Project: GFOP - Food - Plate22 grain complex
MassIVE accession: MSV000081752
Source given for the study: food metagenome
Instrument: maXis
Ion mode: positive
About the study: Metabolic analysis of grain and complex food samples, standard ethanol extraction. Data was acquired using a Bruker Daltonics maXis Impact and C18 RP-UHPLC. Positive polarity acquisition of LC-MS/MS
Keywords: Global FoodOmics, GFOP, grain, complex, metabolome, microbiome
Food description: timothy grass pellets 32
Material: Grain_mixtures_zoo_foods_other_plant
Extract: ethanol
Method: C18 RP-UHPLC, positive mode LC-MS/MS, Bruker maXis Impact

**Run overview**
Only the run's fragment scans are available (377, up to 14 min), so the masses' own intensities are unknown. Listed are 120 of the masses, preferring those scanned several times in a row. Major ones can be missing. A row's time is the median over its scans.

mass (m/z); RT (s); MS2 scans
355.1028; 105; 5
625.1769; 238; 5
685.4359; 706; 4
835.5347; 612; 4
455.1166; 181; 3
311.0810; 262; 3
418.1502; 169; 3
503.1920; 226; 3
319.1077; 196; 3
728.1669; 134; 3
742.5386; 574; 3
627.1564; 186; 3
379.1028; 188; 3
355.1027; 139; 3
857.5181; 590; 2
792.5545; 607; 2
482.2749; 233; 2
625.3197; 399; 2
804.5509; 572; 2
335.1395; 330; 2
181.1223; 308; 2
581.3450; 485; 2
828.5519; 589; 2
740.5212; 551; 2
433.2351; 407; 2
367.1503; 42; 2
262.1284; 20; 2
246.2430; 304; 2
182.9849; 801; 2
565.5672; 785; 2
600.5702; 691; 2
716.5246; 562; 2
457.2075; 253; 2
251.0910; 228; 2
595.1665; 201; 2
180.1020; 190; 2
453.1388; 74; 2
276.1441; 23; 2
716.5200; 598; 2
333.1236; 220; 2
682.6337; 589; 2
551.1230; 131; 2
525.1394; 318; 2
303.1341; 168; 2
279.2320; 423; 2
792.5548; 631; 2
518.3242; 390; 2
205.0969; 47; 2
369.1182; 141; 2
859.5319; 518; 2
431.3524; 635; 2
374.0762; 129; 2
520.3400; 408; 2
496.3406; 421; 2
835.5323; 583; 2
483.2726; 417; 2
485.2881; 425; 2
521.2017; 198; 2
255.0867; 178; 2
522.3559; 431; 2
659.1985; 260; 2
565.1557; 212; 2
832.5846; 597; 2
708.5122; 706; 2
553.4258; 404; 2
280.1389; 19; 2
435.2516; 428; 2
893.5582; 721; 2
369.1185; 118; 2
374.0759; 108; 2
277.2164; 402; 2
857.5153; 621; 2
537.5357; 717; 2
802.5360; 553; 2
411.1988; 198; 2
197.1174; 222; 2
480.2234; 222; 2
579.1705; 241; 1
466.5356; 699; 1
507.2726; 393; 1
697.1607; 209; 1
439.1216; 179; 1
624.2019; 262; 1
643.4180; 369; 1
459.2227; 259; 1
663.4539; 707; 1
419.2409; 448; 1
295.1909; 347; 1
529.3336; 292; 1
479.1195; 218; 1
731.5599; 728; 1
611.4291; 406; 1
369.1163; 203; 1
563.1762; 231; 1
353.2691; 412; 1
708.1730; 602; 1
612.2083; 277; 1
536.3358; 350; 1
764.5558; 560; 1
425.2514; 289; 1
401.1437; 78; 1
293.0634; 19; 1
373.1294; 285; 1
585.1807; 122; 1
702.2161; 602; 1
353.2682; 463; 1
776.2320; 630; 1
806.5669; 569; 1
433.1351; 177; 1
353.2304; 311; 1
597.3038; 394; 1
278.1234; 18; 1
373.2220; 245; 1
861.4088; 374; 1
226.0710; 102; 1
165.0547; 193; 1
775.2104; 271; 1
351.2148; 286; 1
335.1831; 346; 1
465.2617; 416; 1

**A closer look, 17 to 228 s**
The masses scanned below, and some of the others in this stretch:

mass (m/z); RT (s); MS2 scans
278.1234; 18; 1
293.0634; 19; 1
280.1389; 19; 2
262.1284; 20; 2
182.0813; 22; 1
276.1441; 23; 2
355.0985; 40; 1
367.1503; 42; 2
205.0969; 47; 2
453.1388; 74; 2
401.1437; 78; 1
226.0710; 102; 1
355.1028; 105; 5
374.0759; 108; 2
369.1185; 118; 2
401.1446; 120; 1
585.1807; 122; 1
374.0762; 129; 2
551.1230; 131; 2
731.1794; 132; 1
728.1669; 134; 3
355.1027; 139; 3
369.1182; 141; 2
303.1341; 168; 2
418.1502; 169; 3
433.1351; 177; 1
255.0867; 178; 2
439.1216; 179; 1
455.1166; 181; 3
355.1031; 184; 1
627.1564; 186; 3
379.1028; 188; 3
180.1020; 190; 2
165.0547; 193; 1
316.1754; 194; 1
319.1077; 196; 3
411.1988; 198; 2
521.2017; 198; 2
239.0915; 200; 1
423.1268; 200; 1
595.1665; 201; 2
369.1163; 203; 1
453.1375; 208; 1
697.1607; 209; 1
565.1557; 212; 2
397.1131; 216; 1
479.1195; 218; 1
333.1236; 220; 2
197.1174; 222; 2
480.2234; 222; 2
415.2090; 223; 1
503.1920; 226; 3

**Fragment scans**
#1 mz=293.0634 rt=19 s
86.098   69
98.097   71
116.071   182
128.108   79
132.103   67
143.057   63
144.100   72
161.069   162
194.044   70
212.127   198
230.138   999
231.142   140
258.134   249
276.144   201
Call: Fragments with one fitting formula: 116.071 C5H10NO2+.

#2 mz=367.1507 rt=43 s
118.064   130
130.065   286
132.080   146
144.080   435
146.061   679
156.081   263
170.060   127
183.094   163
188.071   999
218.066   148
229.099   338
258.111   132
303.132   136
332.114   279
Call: [M+H]+ of C17H22N2O7, probably 1-beta-D-Glucopyranosyl-L-tryptophan, NC(Cc1cn(C2OC(CO)C(O)C(O)C2O)c2ccccc12)C(=O)O. Class: Nucleoside and nucleotide analogues.
Peak formulas, by exact mass:
118.064 = C8H8N+
130.065 = C9H8N+ indolylmethyl (quinolinium)
132.080 = C9H10N+
146.061 = C9H8NO+
156.081 = C11H10N+
170.060 = C11H8NO+ (C6H15NO6 lost)
188.071 = C11H10NO2+ (C6H13NO5 lost)
218.066 = C8H12NO6+ (C9H11NO lost)
303.132 = C13H21NO7+•
332.114 = C17H18NO6+ (H2O + NH3 lost)
Chance of each structure for C17H22N2O7 [M+H]+:
1-beta-D-Glucopyranosyl-L-tryptophan, NC(Cc1cn(C2OC(CO)C(O)C(O)C2O)c2ccccc12)C(=O)O (0.71)
Tryptophan 2-C-mannoside, NC(Cc1c(C2OC(CO)C(O)C(O)C2O)[nH]c2ccccc12)C(=O)O (0.09)
something else (0.20)

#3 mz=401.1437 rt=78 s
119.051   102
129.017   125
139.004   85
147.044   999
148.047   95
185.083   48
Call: Tentative composition C18H25O10+.
Peak formulas, by exact mass:
129.017 = C5H5O4+
147.044 = C9H7O2+
Chance of each structure for C18H24O10 [M+H]+:
O=C(C=Cc1cccc(O)c1)OCC(O)COC1OC(CO)C(O)C(O)C1O (0.22)
Regaloside H, O=C(C=Cc1ccc(O)cc1)OC(CO)COC1OC(CO)C(O)C(O)C1O (0.12)
Regaloside A, O=C(C=Cc1ccc(O)cc1)OCC(O)COC1OC(CO)C(O)C(O)C1O (0.09)
coumaroyl 3-galactosyl-glycerol, O=C(C=Cc1ccc(O)cc1)C(O)C(O)COC1OC(CO)C(O)C(O)C1O (0.09)
something else (0.48)

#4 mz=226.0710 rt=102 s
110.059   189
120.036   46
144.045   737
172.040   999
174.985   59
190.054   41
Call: C10H12NO5+; most likely C10H11NO5 as [M+H]+. No structure assigned.
Peak formulas, by exact mass:
110.059 = C6H8NO+ (C4H4O4 lost)
144.045 = C9H6NO+
172.040 = C10H6NO2+ (3 H2O lost)
Chance of each structure for C10H11NO5 [M+H]+:
O=C(O)CC(O)C(=O)Nc1ccccc1O (in silico) (0.09)
4-(2,3-dihydroxyphenyl)imino-3-hydroxybutanoic acid, O=C(O)CC(O)C=Nc1cccc(O)c1O (0.07)
4-amino-4-deoxychorismic acid, C=C(OC1C=C(C(=O)O)C=CC1N)C(=O)O (0.06)
something else (0.78)

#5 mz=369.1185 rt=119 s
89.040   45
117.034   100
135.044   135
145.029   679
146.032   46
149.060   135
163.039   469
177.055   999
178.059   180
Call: Tentatively 3-O-Feruloylquinic acid, COc1cc(C=CC(=O)OC2CC(O)(C(=O)O)CC(O)C2O)ccc1O (C17H20O9, [M+H]+).
Peak formulas, by exact mass:
89.040 = C7H5+
117.034 = C8H5O+
135.044 = C8H7O2+
145.029 = C9H5O2+
149.060 = C9H9O2+
163.039 = C9H7O3+
177.055 = C10H9O3+ (C7H12O6 lost)
Chance of each structure for C17H20O9 [M+H]+:
3-O-Feruloylquinic acid, COc1cc(C=CC(=O)OC2CC(O)(C(=O)O)CC(O)C2O)ccc1O (0.69)
COc1ccc(C=CC(=O)OC2CC(O)(C(=O)O)CC(O)C2O)cc1O (0.08)
4-Feruloylquinic acid, COc1cc(C=CC(=O)OC2C(O)CC(O)(C(=O)O)CC2O)ccc1O (0.04)
something else (0.19)

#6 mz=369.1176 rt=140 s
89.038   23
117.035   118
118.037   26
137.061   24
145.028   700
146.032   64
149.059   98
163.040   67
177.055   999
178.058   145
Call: Tentatively 3-O-Feruloylquinic acid, COc1cc(C=CC(=O)OC2CC(O)(C(=O)O)CC(O)C2O)ccc1O (C17H20O9, [M+H]+). Class: Organooxygen compounds.
Peak formulas, by exact mass:
117.035 = C8H5O+
145.028 = C9H5O2+
149.059 = C9H9O2+
177.055 = C10H9O3+ (C7H12O6 lost)
Chance of each structure for C17H20O9 [M+H]+:
3-O-Feruloylquinic acid, COc1cc(C=CC(=O)OC2CC(O)(C(=O)O)CC(O)C2O)ccc1O (0.69)
COc1ccc(C=CC(=O)OC2CC(O)(C(=O)O)CC(O)C2O)cc1O (0.08)
4-Feruloylquinic acid, COc1cc(C=CC(=O)OC2C(O)CC(O)(C(=O)O)CC2O)ccc1O (0.04)
something else (0.19)

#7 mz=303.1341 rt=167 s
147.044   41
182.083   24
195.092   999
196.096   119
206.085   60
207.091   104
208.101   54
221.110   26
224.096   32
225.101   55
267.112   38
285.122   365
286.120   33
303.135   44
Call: Tentatively Aspergillspin B, OCC(O)C(O)CC(O)c1nccc2c1[nH]c1ccccc12 (C16H18N2O4, [M+H]+). Class: Harmala alkaloids.
Peak formulas, by exact mass:
147.044 = C9H7O2+ (C7H12N2O2 lost)
195.092 = C13H11N2+ (C3H8O4 lost)
207.091 = C14H11N2+
303.135 = C16H19N2O4+ precursor
Chance of each structure for C16H18N2O4 [M+H]+:
Aspergillspin B, OCC(O)C(O)CC(O)c1nccc2c1[nH]c1ccccc12 (0.63)
something else (0.37)

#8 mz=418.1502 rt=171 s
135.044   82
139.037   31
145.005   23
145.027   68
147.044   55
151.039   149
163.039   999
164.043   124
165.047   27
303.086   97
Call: Fragments with one fitting formula: 151.039 C8H7O3+.

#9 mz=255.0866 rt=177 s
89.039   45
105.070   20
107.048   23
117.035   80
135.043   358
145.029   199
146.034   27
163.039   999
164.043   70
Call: Tentatively O=C(C=Cc1ccc(O)c(O)c1)OCC(O)CO (C12H14O6, [M+H]+). Class: Cinnamic acids and derivatives.
Peak formulas, by exact mass:
89.039 = C7H5+ (C5H10O6 lost)
135.043 = C8H7O2+ (C4H8O4 lost)
145.029 = C9H5O2+
163.039 = C9H7O3+ (C3H8O3 lost)
Chance of each structure for C12H14O6 [M+H]+:
O=C(C=Cc1ccc(O)c(O)c1)OCC(O)CO (0.60)
O=C(C=Cc1ccc(O)c(O)c1)OC(CO)CO (0.13)
something else (0.27)

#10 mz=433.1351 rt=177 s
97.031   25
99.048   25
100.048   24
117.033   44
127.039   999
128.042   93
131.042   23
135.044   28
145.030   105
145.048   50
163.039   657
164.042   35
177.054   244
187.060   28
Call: Tentatively Licoagroside B, Cc1occc(=O)c1OC1OC(COC(=O)CC(C)(O)CC(=O)O)C(O)C(O)C1O or a related isomer (C18H24O12, [M+H]+). Another ion of the same compound would help confirm this.
Peak formulas, by exact mass:
117.033 = C8H5O+
127.039 = C6H7O3+
163.039 = C9H7O3+
177.054 = C10H9O3+

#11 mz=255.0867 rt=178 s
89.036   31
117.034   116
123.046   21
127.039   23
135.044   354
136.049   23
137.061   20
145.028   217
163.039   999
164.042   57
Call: Tentatively O=C(C=Cc1ccc(O)c(O)c1)OCC(O)CO (C12H14O6, [M+H]+). Class: Cinnamic acids and derivatives.
Peak formulas, by exact mass:
117.034 = C8H5O+ (C4H10O5 lost)
135.044 = C8H7O2+ (C4H8O4 lost)
145.028 = C9H5O2+
163.039 = C9H7O3+ (C3H8O3 lost)
Chance of each structure for C12H14O6 [M+H]+:
O=C(C=Cc1ccc(O)c(O)c1)OCC(O)CO (0.60)
O=C(C=Cc1ccc(O)c(O)c1)OC(CO)CO (0.13)
something else (0.27)

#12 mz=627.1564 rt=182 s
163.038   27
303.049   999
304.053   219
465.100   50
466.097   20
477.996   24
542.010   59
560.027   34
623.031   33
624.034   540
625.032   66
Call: Composition C27H31O17+; not identified further.

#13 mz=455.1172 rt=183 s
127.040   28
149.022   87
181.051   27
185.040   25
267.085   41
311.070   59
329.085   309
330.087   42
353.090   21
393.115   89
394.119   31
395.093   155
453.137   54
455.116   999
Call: Comes out with scan 10, and together they fit one molecule, C18H24O12, as [M+H]+ there and [M+Na]+ here. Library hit: Licoagroside B; C18H24O12; [M+Na]+; Cc1occc(=O)c1OC1OC(COC(=O)CC(C)(O)CC(=O)O)C(O)C(O)C1O. Regioisomers cannot be ruled out by MS2.
Peak formulas, by exact mass:
127.040 = C6H7O3+
149.022 = C6H6NaO3+
267.085 = C11H16NaO6+ (C7H8O6 lost)
329.085 = C12H18NaO9+ (C6H6O3 lost)
393.115 = C17H22NaO9+ (CH2O3 lost)
455.116 = C18H24NaO12+ precursor

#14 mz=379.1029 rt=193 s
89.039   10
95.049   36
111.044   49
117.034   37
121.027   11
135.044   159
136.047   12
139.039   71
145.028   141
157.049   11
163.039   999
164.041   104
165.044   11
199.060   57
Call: Composition C18H19O9+; not identified further.
Peak formulas, by exact mass:
111.044 = C6H7O2+
135.044 = C8H7O2+
139.039 = C7H7O3+
145.028 = C9H5O2+
163.039 = C9H7O3+
199.060 = C9H11O5+ (C9H8O4 lost)
Chance of each structure for C18H20O10 [M+H-H2O]+:
CC(=O)OC1CC(O)(C(=O)O)CC(OC(=O)C=Cc2ccc(O)c(O)c2)C1O (0.23)
CC(=O)OC1C(O)CC(O)(C(=O)O)CC1OC(=O)C=Cc1ccc(O)c(O)c1 (0.20)
something else (0.57)

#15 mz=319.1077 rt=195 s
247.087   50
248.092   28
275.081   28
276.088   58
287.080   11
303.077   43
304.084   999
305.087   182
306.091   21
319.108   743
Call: Tentative composition C19H15N2O3+.
Peak formulas, by exact mass:
247.087 = C16H11N2O+ (C3H4O2 lost)
303.077 = C18H11N2O3+ (CH4 lost)
304.084 = C18H12N2O3+•
319.108 = C19H15N2O3+ precursor

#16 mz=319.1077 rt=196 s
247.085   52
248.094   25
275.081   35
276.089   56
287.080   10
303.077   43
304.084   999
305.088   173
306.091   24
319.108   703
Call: Tentative composition C19H15N2O3+.
Peak formulas, by exact mass:
303.077 = C18H11N2O3+ (CH4 lost)
304.084 = C18H12N2O3+•
319.108 = C19H15N2O3+ precursor

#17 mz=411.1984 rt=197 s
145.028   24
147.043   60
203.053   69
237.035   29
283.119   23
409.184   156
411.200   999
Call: Composition C19H32NaO8+; not identified further. This scan alone may not settle the call.

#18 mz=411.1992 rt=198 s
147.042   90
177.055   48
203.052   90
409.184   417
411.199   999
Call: Composition C19H32NaO8+; not identified further.

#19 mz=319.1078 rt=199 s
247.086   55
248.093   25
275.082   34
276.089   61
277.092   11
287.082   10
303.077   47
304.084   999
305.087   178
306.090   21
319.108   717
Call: Tentative composition C19H15N2O3+.
Peak formulas, by exact mass:
247.086 = C16H11N2O+ (C3H4O2 lost)
303.077 = C18H11N2O3+ (CH4 lost)
304.084 = C18H12N2O3+•
319.108 = C19H15N2O3+ precursor

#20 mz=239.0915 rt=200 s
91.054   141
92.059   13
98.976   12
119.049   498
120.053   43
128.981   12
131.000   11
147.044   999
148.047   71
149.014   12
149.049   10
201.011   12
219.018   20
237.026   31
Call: C12H15O5+; most likely C12H14O5 as [M+H]+. No structure assigned.
Peak formulas, by exact mass:
91.054 = C7H7+ (C5H8O5 lost)
119.049 = C8H7O+ (C4H8O4 lost)
147.044 = C9H7O2+ (C3H8O3 lost)
Chance of each structure for C12H14O5 [M+H]+:
C=C1C(=C)C2OC1C(C(=O)OC)C2C(=O)OC (0.06)
dimethyl 2-benzyl-2-hydroxypropanedioate, COC(=O)C(O)(Cc1ccccc1)C(=O)OC (0.03)
COC(=O)C1C2C=CC(C2C=O)C1C(=O)OC (0.03)
something else (0.88)

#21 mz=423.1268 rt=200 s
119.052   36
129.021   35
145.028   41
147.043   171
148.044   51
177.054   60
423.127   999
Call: Tentatively Regaloside A, O=C(C=Cc1ccc(O)cc1)OCC(O)COC1OC(CO)C(O)C(O)C1O or a related isomer (C18H24O10, [M+Na]+).
Peak formulas, by exact mass:
145.028 = C9H5O2+
147.043 = C9H7O2+
177.054 = C10H9O3+
423.127 = C18H24NaO10+ precursor
Chance of each structure for C18H24O10 [M+Na]+:
Regaloside A, O=C(C=Cc1ccc(O)cc1)OCC(O)COC1OC(CO)C(O)C(O)C1O (0.19)
Regaloside H, O=C(C=Cc1ccc(O)cc1)OC(CO)COC1OC(CO)C(O)C(O)C1O (0.07)
Regaloside D, O=C(C=Cc1ccc(O)cc1)OCC(CO)OC1OC(CO)C(O)C(O)C1O (0.06)
something else (0.68)

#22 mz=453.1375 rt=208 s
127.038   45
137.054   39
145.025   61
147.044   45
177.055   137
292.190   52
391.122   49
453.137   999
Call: Tentative composition C19H26NaO11+.

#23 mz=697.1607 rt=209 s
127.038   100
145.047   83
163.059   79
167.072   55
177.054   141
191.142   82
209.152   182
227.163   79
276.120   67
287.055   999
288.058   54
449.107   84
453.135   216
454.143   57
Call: C30H33O19+; most likely C30H32O19 as [M+H]+. No structure assigned.
Peak formulas, by exact mass:
177.054 = C10H9O3+
287.055 = C15H11O6+
449.107 = C21H21O11+
Chance of each structure for C30H32O19 [M+H]+:
Luteolin 7-O-(6''-O-malonyl)-diglucoside, O=C(O)CC(=O)OCC1OC(OCC2OC(Oc3cc(O)c4c(=O)cc(-c5ccc(O)c(O)c5)oc4c3)C(O)C(O)C2O)C(O)C(O)C1O (0.10)
something else (0.90)

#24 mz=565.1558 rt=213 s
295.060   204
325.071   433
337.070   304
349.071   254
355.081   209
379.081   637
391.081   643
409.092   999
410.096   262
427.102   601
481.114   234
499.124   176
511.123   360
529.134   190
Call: Composition C26H29O14+; not identified further.

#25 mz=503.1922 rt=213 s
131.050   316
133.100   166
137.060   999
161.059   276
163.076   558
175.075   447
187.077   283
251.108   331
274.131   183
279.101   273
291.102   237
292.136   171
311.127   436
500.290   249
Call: Tentatively Dehydrodiconiferyl alcohol 4-O-beta-D-glucopyranoside, COc1cc(C2Oc3c(OC)cc(C=CCO)cc3C2CO)ccc1OC1OC(CO)C(O)C(O)C1O or a related isomer (C26H32O11, [M+H-H2O]+). Class: 2-arylbenzofuran flavonoids.
Peak formulas, by exact mass:
131.050 = C9H7O+
137.060 = C8H9O2+
161.059 = C10H9O2+
163.076 = C10H11O2+
175.075 = C11H11O2+
279.101 = C18H15O3+
291.102 = C19H15O3+
311.127 = C19H19O4+ (C7H12O6 lost)

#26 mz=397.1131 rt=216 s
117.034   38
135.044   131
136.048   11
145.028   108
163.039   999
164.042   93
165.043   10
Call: C18H21O10+; most likely C18H20O10 as [M+H]+. No structure assigned.
Peak formulas, by exact mass:
135.044 = C8H7O2+
145.028 = C9H5O2+
163.039 = C9H7O3+
Chance of each structure for C18H20O10 [M+H]+:
COC(=O)C12CC(O)C(O)C(O1)C(COC(=O)C=Cc1ccc(O)c(O)c1)O2 (0.10)
CC(=O)OC1(C(=O)O)CC(O)C(OC(=O)C=Cc2ccc(O)c(O)c2)C(O)C1 (0.04)
CC(=O)OC1C(O)CC(O)(C(=O)O)CC1OC(=O)C=Cc1ccc(O)c(O)c1 (0.03)
something else (0.83)

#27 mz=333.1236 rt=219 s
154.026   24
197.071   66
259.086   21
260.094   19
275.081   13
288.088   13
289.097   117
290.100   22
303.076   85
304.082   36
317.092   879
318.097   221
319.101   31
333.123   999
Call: C20H17N2O3+; most likely C20H16N2O3 as [M+H]+. No structure assigned.
Peak formulas, by exact mass:
197.071 = C12H9N2O+ (C8H8O2 lost)
289.097 = C18H13N2O2+ (C2H4O lost)
303.076 = C18H11N2O3+ (C2H6 lost)
317.092 = C19H13N2O3+ (CH4 lost)
333.123 = C20H17N2O3+ precursor

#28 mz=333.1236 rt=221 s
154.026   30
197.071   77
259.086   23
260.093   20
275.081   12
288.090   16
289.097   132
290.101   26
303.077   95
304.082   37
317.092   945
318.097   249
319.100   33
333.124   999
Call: C20H17N2O3+; most likely C20H16N2O3 as [M+H]+. No structure assigned.
Peak formulas, by exact mass:
197.071 = C12H9N2O+ (C8H8O2 lost)
289.097 = C18H13N2O2+ (C2H4O lost)
303.077 = C18H11N2O3+ (C2H6 lost)
317.092 = C19H13N2O3+ (CH4 lost)
333.124 = C20H17N2O3+ precursor

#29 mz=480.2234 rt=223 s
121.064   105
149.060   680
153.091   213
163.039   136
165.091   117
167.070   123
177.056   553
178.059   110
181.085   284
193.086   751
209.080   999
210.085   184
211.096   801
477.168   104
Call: C24H34NO9+; most likely C24H30O9 as [M+NH4]+. No structure assigned.
Peak formulas, by exact mass:
121.064 = C8H9O+
149.060 = C9H9O2+
153.091 = C9H13O2+
163.039 = C9H7O3+
165.091 = C10H13O2+
167.070 = C9H11O3+
181.085 = C10H13O3+
193.086 = C11H13O3+
209.080 = C11H13O4+

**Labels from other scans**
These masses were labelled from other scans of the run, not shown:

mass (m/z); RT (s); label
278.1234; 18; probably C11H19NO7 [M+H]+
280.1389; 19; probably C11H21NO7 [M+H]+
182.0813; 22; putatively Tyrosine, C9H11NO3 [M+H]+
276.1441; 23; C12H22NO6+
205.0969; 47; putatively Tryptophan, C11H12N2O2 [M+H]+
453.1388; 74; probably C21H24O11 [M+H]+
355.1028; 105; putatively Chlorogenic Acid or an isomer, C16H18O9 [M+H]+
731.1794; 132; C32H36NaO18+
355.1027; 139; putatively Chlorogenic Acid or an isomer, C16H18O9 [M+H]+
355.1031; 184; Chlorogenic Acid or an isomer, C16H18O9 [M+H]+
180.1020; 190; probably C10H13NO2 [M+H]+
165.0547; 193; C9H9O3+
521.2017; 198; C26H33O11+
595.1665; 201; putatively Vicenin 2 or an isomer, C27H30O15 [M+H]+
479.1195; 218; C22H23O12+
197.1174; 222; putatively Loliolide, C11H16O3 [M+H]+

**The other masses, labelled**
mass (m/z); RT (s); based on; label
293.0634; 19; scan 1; unlabelled
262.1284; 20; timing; probably [M+H-H2O]+ of the molecule that gives 280.1389 (C11H21NO7)
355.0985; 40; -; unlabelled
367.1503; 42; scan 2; likely 1-beta-D-Glucopyranosyl-L-tryptophan, C17H22N2O7 [M+H]+
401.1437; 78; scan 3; tentatively C18H25O10+
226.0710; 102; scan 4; probably C10H11NO5 [M+H]+
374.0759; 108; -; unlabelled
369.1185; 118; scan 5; tentatively 3-O-Feruloylquinic acid, C17H20O9 [M+H]+
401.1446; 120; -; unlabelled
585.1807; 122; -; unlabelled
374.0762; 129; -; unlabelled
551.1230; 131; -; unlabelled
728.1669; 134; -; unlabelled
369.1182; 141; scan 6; tentatively 3-O-Feruloylquinic acid, C17H20O9 [M+H]+
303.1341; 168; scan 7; tentatively Aspergillspin B, C16H18N2O4 [M+H]+
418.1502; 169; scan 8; unlabelled
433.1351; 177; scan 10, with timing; probably [M+H]+ of the molecule that gives 455.1166 (putatively Licoagroside B or an isomer)
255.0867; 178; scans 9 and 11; tentatively O=C(C=Cc1ccc(O)c(O)c1)OCC(O)CO, C12H14O6 [M+H]+
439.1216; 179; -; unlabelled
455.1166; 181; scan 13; putatively Licoagroside B or an isomer, C18H24O12 [M+Na]+
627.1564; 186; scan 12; probably C27H31O17+
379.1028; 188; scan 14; C18H19O9+
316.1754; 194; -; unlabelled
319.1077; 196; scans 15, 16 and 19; tentatively C19H15N2O3+
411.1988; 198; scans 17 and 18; probably C19H32NaO8+
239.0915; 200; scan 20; probably C12H14O5 [M+H]+
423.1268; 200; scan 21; tentatively Regaloside A or an isomer, C18H24O10 [M+Na]+
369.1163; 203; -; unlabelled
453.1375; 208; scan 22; tentatively C19H26NaO11+
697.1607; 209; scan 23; probably C30H32O19 [M+H]+
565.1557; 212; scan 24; probably C26H29O14+
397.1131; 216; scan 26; probably C18H20O10 [M+H]+
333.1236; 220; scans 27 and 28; probably C20H16N2O3 [M+H]+
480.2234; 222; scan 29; probably C24H30O9 [M+NH4]+
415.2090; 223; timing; probably [2M+Na]+ of the molecule that gives 197.1174 (putatively Loliolide)
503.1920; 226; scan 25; tentatively Dehydrodiconiferyl alcohol 4-O-beta-D-glucopyranoside or an isomer, C26H32O11 [M+H-H2O]+

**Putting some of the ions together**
- At 19 s, 2 masses probably come from one molecule, C11H21NO7: 280.1389 [M+H]+ and 262.1284 [M+H-H2O]+.
- At 181 s, 2 masses probably come from one molecule, putatively Licoagroside B or an isomer (C18H24O12): 455.1166 [M+Na]+ and 433.1351 [M+H]+.
- At 222 s, 2 masses probably come from one molecule, putatively Loliolide (C11H16O3): 197.1174 [M+H]+ and 415.2090 [2M+Na]+.